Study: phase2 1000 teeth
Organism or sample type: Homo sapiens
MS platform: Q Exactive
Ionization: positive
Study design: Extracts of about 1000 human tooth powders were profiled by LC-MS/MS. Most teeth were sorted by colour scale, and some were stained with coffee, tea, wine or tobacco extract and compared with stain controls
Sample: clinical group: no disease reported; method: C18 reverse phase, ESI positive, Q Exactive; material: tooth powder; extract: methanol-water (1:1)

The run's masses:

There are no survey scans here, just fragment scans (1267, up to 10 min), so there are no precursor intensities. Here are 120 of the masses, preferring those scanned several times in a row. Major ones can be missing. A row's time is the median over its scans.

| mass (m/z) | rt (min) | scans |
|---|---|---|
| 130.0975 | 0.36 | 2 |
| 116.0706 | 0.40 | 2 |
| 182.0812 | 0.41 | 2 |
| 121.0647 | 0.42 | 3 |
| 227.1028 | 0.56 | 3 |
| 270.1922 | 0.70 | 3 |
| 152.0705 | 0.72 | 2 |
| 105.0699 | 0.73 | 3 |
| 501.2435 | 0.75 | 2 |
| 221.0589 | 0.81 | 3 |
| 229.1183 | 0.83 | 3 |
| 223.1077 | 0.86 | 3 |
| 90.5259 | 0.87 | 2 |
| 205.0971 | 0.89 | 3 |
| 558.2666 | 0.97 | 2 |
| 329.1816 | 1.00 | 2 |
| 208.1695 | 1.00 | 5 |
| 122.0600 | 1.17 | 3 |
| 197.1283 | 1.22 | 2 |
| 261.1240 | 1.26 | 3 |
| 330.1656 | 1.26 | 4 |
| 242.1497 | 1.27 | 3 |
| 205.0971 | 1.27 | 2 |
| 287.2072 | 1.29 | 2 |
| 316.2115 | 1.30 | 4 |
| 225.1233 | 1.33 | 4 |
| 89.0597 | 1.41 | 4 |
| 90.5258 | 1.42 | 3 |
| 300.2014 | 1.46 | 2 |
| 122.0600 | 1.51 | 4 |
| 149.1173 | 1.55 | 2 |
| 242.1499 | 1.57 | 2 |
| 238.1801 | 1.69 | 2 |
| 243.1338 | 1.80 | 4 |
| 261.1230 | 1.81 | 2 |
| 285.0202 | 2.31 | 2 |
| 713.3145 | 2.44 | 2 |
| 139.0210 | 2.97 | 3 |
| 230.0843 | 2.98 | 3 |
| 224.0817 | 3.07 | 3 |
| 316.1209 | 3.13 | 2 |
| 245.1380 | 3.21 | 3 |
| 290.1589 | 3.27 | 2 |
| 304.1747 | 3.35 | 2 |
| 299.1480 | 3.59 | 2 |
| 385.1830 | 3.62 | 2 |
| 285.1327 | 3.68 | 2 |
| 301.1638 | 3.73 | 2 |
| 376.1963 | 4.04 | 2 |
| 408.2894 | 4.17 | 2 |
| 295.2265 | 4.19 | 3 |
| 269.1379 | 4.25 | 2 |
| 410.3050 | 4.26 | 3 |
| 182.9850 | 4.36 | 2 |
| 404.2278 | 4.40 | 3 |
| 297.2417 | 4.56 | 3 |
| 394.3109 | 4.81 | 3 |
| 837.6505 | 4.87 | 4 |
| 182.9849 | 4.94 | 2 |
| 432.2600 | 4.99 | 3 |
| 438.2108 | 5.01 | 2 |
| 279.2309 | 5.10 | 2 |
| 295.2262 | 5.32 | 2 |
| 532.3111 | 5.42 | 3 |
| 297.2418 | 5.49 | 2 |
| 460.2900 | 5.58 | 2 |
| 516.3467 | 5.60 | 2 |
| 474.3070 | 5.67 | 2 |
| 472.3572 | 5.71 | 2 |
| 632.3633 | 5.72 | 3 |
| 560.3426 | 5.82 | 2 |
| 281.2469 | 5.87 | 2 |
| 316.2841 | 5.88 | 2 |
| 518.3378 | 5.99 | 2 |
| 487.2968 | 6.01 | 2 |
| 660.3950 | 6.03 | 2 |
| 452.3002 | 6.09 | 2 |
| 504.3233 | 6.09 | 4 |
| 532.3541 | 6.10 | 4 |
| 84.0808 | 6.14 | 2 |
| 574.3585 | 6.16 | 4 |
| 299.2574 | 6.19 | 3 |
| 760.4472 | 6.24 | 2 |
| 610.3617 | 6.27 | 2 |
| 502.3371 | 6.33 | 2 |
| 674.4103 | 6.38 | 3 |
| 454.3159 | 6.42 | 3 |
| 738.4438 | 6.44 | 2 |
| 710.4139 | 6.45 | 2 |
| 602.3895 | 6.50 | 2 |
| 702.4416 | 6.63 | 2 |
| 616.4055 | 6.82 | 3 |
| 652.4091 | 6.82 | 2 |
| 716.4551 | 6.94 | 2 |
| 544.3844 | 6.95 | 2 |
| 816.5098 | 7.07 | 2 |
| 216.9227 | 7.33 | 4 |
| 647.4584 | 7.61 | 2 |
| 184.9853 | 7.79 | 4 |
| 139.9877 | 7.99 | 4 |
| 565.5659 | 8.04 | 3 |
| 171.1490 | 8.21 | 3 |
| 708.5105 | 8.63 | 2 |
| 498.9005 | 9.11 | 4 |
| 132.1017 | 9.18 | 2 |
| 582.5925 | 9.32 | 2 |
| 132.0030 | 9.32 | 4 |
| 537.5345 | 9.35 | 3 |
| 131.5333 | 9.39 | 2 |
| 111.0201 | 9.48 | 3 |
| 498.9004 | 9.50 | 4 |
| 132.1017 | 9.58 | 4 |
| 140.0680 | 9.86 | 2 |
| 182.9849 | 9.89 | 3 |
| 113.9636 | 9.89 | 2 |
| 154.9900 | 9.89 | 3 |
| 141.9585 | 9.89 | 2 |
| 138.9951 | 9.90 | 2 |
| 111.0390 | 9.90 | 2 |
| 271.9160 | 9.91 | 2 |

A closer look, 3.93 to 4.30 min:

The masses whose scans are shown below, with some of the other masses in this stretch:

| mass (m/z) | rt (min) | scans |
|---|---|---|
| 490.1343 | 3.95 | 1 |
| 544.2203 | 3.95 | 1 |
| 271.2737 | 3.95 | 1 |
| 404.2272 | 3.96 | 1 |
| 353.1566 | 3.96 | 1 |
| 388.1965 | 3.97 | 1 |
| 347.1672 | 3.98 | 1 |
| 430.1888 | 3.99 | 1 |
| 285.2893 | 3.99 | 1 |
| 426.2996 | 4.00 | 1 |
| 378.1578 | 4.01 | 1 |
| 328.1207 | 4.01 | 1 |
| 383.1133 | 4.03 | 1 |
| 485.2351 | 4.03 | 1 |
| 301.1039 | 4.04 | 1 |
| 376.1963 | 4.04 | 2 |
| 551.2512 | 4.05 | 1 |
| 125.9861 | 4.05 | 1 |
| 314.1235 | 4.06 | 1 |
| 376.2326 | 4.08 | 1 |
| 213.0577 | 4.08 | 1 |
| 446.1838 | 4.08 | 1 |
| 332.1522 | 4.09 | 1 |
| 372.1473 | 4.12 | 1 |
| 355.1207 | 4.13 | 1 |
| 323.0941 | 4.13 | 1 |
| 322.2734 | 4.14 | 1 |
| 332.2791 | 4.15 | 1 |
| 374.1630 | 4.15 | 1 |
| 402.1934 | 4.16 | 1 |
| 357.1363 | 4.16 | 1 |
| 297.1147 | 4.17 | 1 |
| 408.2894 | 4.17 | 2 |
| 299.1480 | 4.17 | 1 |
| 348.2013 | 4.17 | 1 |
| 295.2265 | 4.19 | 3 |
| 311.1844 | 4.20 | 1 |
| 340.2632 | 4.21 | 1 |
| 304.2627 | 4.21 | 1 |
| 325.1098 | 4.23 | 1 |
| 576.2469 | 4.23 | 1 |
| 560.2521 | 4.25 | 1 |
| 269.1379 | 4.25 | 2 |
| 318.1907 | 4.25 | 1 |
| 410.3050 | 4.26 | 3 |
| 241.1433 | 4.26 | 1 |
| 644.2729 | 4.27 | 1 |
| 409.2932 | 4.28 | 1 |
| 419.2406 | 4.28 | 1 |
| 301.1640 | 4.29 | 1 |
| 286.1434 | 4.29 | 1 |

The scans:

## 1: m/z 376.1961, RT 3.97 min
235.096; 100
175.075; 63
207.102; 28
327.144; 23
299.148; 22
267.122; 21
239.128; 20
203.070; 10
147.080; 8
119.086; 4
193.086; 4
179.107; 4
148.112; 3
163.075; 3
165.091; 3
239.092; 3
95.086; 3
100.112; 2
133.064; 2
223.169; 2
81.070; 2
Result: Ion formula probably C17H30NO8+.

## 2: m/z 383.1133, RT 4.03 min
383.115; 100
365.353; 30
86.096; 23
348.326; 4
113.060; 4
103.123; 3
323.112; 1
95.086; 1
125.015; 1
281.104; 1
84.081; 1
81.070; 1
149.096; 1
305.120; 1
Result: Small ions: 113.060 C6H9O2+, 103.123 C5H15N2+, 86.096 C5H12N+. Possible markers: 86.096 (leucine or isoleucine immonium). No formula scored well. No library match.

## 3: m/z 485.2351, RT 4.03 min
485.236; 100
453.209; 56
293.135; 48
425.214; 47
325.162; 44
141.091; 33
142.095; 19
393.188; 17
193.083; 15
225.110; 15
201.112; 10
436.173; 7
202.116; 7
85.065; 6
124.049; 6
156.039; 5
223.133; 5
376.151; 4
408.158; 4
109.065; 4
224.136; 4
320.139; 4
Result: Precursor loses CH4O to 453.209, C2H4O2 to 425.214. Ion formula probably C22H38NaO10+.

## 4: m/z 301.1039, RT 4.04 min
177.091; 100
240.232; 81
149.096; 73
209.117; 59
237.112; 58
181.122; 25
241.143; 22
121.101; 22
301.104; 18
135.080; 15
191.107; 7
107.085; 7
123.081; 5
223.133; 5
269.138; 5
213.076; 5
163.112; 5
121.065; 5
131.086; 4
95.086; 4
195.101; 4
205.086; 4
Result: Ion formula probably C15H18NaO5+.

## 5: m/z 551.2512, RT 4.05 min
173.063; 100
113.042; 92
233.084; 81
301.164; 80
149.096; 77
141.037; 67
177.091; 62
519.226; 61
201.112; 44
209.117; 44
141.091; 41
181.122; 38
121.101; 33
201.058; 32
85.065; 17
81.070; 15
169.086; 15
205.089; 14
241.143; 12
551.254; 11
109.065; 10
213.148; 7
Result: Precursor loses CH4O to 519.226. Small ions: 149.096 C10H13O+, 141.091 C8H13O2+, 121.101 C9H13+, 85.065 C5H9O+, 81.070 C6H9+. Formula candidates: C25H43O11S+, score 0.08. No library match.

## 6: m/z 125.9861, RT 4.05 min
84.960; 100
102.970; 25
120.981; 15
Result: Likely calcium adduct ion: CaC3H4NO2+.

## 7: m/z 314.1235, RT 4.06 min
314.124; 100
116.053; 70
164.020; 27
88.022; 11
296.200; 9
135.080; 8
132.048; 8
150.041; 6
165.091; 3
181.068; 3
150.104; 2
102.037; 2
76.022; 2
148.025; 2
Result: Formula candidates: C15H24NO2S2+, score 0.65. Top candidate: [M+H]+ of C15H23NO2S2. Assuming C15H24NO2S2+: assigned ions: 164.020 C5H10NOS2+, 116.053 C5H10NS+. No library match.

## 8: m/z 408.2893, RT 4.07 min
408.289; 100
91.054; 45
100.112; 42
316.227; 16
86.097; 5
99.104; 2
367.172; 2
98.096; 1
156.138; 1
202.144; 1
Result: Ion formula probably C27H38NO2+.

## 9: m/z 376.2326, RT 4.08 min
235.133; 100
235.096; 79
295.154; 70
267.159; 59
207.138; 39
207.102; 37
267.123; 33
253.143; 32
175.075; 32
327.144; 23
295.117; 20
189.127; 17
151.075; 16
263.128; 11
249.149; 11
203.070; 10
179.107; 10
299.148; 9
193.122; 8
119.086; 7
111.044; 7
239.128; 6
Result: Ion formula probably C18H34NO7+. Some main peaks are unassigned, so the spectrum may be mixed.

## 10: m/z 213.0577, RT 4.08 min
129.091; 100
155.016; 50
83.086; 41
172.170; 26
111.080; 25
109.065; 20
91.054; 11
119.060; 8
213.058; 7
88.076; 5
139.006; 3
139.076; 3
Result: Formula candidates: C10H13O3S+, score 0.82. Top candidate: [M+H]+ of C10H12O3S. Assuming C10H13O3S+: assigned product ions: 155.016 C7H7O2S+, 111.080 C7H11O+, 109.065 C7H9O+, 83.086 C6H11+. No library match.

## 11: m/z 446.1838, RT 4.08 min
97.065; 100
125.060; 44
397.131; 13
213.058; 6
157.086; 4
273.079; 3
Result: Small ions: 125.060 C7H9O2+, 97.065 C6H9O+. Formula candidates: C20H32NO8S+, score 0.85. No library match.

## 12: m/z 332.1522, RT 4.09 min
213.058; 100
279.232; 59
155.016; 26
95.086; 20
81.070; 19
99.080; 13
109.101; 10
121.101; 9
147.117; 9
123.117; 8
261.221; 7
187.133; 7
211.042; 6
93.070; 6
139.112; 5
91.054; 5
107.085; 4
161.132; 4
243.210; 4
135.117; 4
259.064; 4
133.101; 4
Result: Fragments: 213.058 C10H13O3S+, 155.016 C7H7O2S+, 95.086 C7H11+, 81.070 C6H9+. Ion formula probably C15H26NO5S+.

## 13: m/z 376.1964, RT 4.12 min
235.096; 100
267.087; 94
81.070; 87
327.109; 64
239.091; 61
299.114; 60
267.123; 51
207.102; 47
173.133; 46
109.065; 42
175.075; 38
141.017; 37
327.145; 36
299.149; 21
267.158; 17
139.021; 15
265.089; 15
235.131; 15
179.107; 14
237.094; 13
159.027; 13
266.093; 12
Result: Ion formula probably C17H30NO8+. A better scan would help confirm this.

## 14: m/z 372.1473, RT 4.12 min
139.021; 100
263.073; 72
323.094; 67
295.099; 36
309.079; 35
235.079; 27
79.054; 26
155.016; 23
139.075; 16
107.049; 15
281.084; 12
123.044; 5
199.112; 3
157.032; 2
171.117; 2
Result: Fragments: 263.073 C14H15O3S+, 139.021 C7H7OS+. Ion C17H26NO6S+, likely [M+NH4]+ of C17H22O6S; structure open.
Possible structures for C17H22O6S [M+NH4]+ (probability): CC=C(C(C)C(C(=O)OC)C(=O)OC)S(=O)(=O)c1ccc(C)cc1 (16%); none of these (84%)

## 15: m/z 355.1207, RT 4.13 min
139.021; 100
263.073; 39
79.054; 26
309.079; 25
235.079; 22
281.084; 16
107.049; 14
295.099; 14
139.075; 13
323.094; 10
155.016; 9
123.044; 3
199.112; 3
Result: Appears at about the same time as scan 14, and together they fit one molecule, C17H22O6S, as [M+NH4]+ there and [M+H]+ here. The ion is then C17H23O6S+.

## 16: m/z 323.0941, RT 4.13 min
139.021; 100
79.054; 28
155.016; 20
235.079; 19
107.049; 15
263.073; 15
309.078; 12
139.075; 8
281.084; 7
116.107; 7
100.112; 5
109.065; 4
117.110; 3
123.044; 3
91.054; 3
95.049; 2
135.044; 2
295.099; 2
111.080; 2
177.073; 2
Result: Precursor loses C2H4O2 to 263.073. Assigned product ions: 235.079 C13H15O2S+, 155.016 C7H7O2S+, 139.021 C7H7OS+, 79.054 C6H7+. Ion C16H19O5S+, likely [M+H]+ of C16H18O5S; structure open. Class: Benzene and substituted derivatives.

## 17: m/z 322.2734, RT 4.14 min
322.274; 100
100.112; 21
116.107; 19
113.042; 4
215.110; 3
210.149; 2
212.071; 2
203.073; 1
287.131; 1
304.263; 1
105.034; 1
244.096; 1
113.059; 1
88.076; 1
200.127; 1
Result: Fragments: 304.263 C20H34NO+, 210.149 C12H20NO2+, 116.107 C6H14NO+, 105.034 C7H5O+, 100.112 C6H14N+. The ion is C20H36NO2+.

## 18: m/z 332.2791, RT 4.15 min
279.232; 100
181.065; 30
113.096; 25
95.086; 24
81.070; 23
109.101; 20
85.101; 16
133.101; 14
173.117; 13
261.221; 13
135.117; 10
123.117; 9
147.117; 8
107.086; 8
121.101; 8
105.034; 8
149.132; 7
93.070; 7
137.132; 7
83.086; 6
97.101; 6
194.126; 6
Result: Ion C18H38NO4+, likely [M+NH4]+ of C18H34O4; structure open.

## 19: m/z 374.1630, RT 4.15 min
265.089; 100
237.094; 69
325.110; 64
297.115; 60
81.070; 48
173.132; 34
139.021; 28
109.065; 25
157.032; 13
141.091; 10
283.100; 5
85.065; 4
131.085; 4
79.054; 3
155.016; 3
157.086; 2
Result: Ion formula probably C17H28NO6S+.

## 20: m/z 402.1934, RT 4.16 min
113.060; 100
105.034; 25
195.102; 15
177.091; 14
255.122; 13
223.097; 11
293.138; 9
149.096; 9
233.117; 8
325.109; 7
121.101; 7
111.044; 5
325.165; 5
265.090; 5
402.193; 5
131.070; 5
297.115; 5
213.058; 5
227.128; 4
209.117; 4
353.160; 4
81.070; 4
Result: Small ions: 149.096 C10H13O+, 121.101 C9H13+, 113.060 C6H9O2+, 111.044 C6H7O2+. Formula candidates: C19H32NO6S+, score 0.38. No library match.

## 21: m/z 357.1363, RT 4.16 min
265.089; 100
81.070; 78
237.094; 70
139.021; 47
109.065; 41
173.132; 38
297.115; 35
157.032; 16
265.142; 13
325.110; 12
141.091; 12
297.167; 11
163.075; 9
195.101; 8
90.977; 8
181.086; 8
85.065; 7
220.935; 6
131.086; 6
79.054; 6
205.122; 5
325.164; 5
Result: Ion C17H25O6S+, likely [M+H]+ of C17H24O6S; structure open. Class: Benzene and substituted derivatives.

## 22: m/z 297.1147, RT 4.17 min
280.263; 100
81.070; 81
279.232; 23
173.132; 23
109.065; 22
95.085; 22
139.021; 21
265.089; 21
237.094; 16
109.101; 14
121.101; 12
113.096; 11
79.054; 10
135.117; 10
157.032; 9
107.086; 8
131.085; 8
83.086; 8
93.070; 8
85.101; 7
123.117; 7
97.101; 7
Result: Precursor loses CH4O to 265.089, C2H4O2 to 237.094. Small ions: 173.132 C13H17+, 109.101 C8H13+, 109.065 C7H9O+, 95.085 C7H11+, 81.070 C6H9+. No formula scored well. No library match.

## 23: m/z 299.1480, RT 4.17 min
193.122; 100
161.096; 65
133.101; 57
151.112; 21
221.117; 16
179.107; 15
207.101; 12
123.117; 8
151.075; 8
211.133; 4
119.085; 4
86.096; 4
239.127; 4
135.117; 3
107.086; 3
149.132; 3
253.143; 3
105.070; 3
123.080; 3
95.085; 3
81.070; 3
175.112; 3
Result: Peaks explained: 193.122 C12H17O2+, 161.096 C11H13O+, 151.112 C10H15O+, 133.101 C10H13+. The ion is C15H23O6+.

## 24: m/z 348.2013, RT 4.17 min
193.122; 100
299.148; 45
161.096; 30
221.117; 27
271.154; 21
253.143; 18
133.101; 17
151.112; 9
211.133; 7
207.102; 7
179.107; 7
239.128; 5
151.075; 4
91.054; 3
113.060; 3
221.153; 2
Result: Ion formula probably C16H30NO7+.

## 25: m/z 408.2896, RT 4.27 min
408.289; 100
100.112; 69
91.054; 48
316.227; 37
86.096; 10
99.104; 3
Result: Ion formula probably C27H38NO2+.

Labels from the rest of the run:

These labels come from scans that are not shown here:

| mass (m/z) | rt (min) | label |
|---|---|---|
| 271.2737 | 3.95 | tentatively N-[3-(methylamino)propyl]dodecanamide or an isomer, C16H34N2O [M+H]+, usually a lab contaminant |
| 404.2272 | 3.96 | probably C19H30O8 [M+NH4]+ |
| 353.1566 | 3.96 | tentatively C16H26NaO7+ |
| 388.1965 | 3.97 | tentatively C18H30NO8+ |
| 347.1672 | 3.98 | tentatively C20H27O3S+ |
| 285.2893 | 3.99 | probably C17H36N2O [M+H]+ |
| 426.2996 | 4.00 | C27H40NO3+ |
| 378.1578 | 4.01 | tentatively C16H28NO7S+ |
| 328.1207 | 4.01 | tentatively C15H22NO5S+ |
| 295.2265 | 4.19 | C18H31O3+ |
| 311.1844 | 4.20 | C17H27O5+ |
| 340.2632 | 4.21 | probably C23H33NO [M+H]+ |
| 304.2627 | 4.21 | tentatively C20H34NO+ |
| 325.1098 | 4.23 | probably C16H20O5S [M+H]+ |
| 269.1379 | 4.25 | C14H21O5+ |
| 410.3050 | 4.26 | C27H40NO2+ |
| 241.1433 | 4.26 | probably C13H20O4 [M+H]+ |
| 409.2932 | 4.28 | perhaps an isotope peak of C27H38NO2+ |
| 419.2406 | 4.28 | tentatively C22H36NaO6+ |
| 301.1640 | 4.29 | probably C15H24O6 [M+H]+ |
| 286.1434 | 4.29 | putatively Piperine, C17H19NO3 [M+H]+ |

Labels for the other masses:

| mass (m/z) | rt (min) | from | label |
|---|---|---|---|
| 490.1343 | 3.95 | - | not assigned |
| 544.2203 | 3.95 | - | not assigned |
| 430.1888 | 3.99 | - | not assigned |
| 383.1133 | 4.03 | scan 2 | not assigned |
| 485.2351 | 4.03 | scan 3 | tentatively C22H38NaO10+ |
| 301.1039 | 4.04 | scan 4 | tentatively C15H18NaO5+ |
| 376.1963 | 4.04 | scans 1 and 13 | tentatively C17H30NO8+ |
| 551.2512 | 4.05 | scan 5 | not assigned |
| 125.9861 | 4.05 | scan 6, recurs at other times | probably a calcium adduct ion (perhaps background, or a peak's tail) |
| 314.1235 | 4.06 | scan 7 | not assigned |
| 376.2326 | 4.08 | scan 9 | tentatively C18H34NO7+ (the spectrum may be mixed) |
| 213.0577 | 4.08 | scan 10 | not assigned |
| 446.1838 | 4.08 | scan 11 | not assigned |
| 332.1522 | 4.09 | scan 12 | tentatively C15H26NO5S+ |
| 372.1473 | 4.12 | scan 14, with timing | probably [M+NH4]+ of the molecule that gives 355.1207 (C17H22O6S) |
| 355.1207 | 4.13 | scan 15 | probably C17H22O6S [M+H]+ |
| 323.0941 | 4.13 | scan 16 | probably C16H18O5S [M+H]+ |
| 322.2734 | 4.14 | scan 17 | C20H36NO2+ |
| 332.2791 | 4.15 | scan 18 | probably C18H34O4 [M+NH4]+ |
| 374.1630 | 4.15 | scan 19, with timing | probably [M+NH4]+ of the molecule that gives 357.1363 (C17H24O6S) |
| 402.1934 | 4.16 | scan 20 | not assigned |
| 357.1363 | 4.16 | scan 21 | probably C17H24O6S [M+H]+ |
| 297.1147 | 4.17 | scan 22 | not assigned |
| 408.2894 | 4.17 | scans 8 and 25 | tentatively C27H38NO2+ |
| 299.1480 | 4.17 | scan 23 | C15H23O6+ |
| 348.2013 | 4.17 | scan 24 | tentatively C16H30NO7+ |
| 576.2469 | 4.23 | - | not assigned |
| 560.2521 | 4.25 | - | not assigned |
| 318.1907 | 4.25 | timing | probably [M+NH4]+ of the molecule that gives 301.1640 (C15H24O6) |
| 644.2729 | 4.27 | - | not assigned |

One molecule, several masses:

- At 4.13 min, 2 masses probably come from one molecule, C17H22O6S: 355.1207 [M+H]+ and 372.1473 [M+NH4]+.
- At 4.16 min, 2 masses probably come from one molecule, C17H24O6S: 357.1363 [M+H]+ and 374.1630 [M+NH4]+.
- At 4.29 min, 2 masses probably come from one molecule, C15H24O6: 301.1640 [M+H]+ and 318.1907 [M+NH4]+.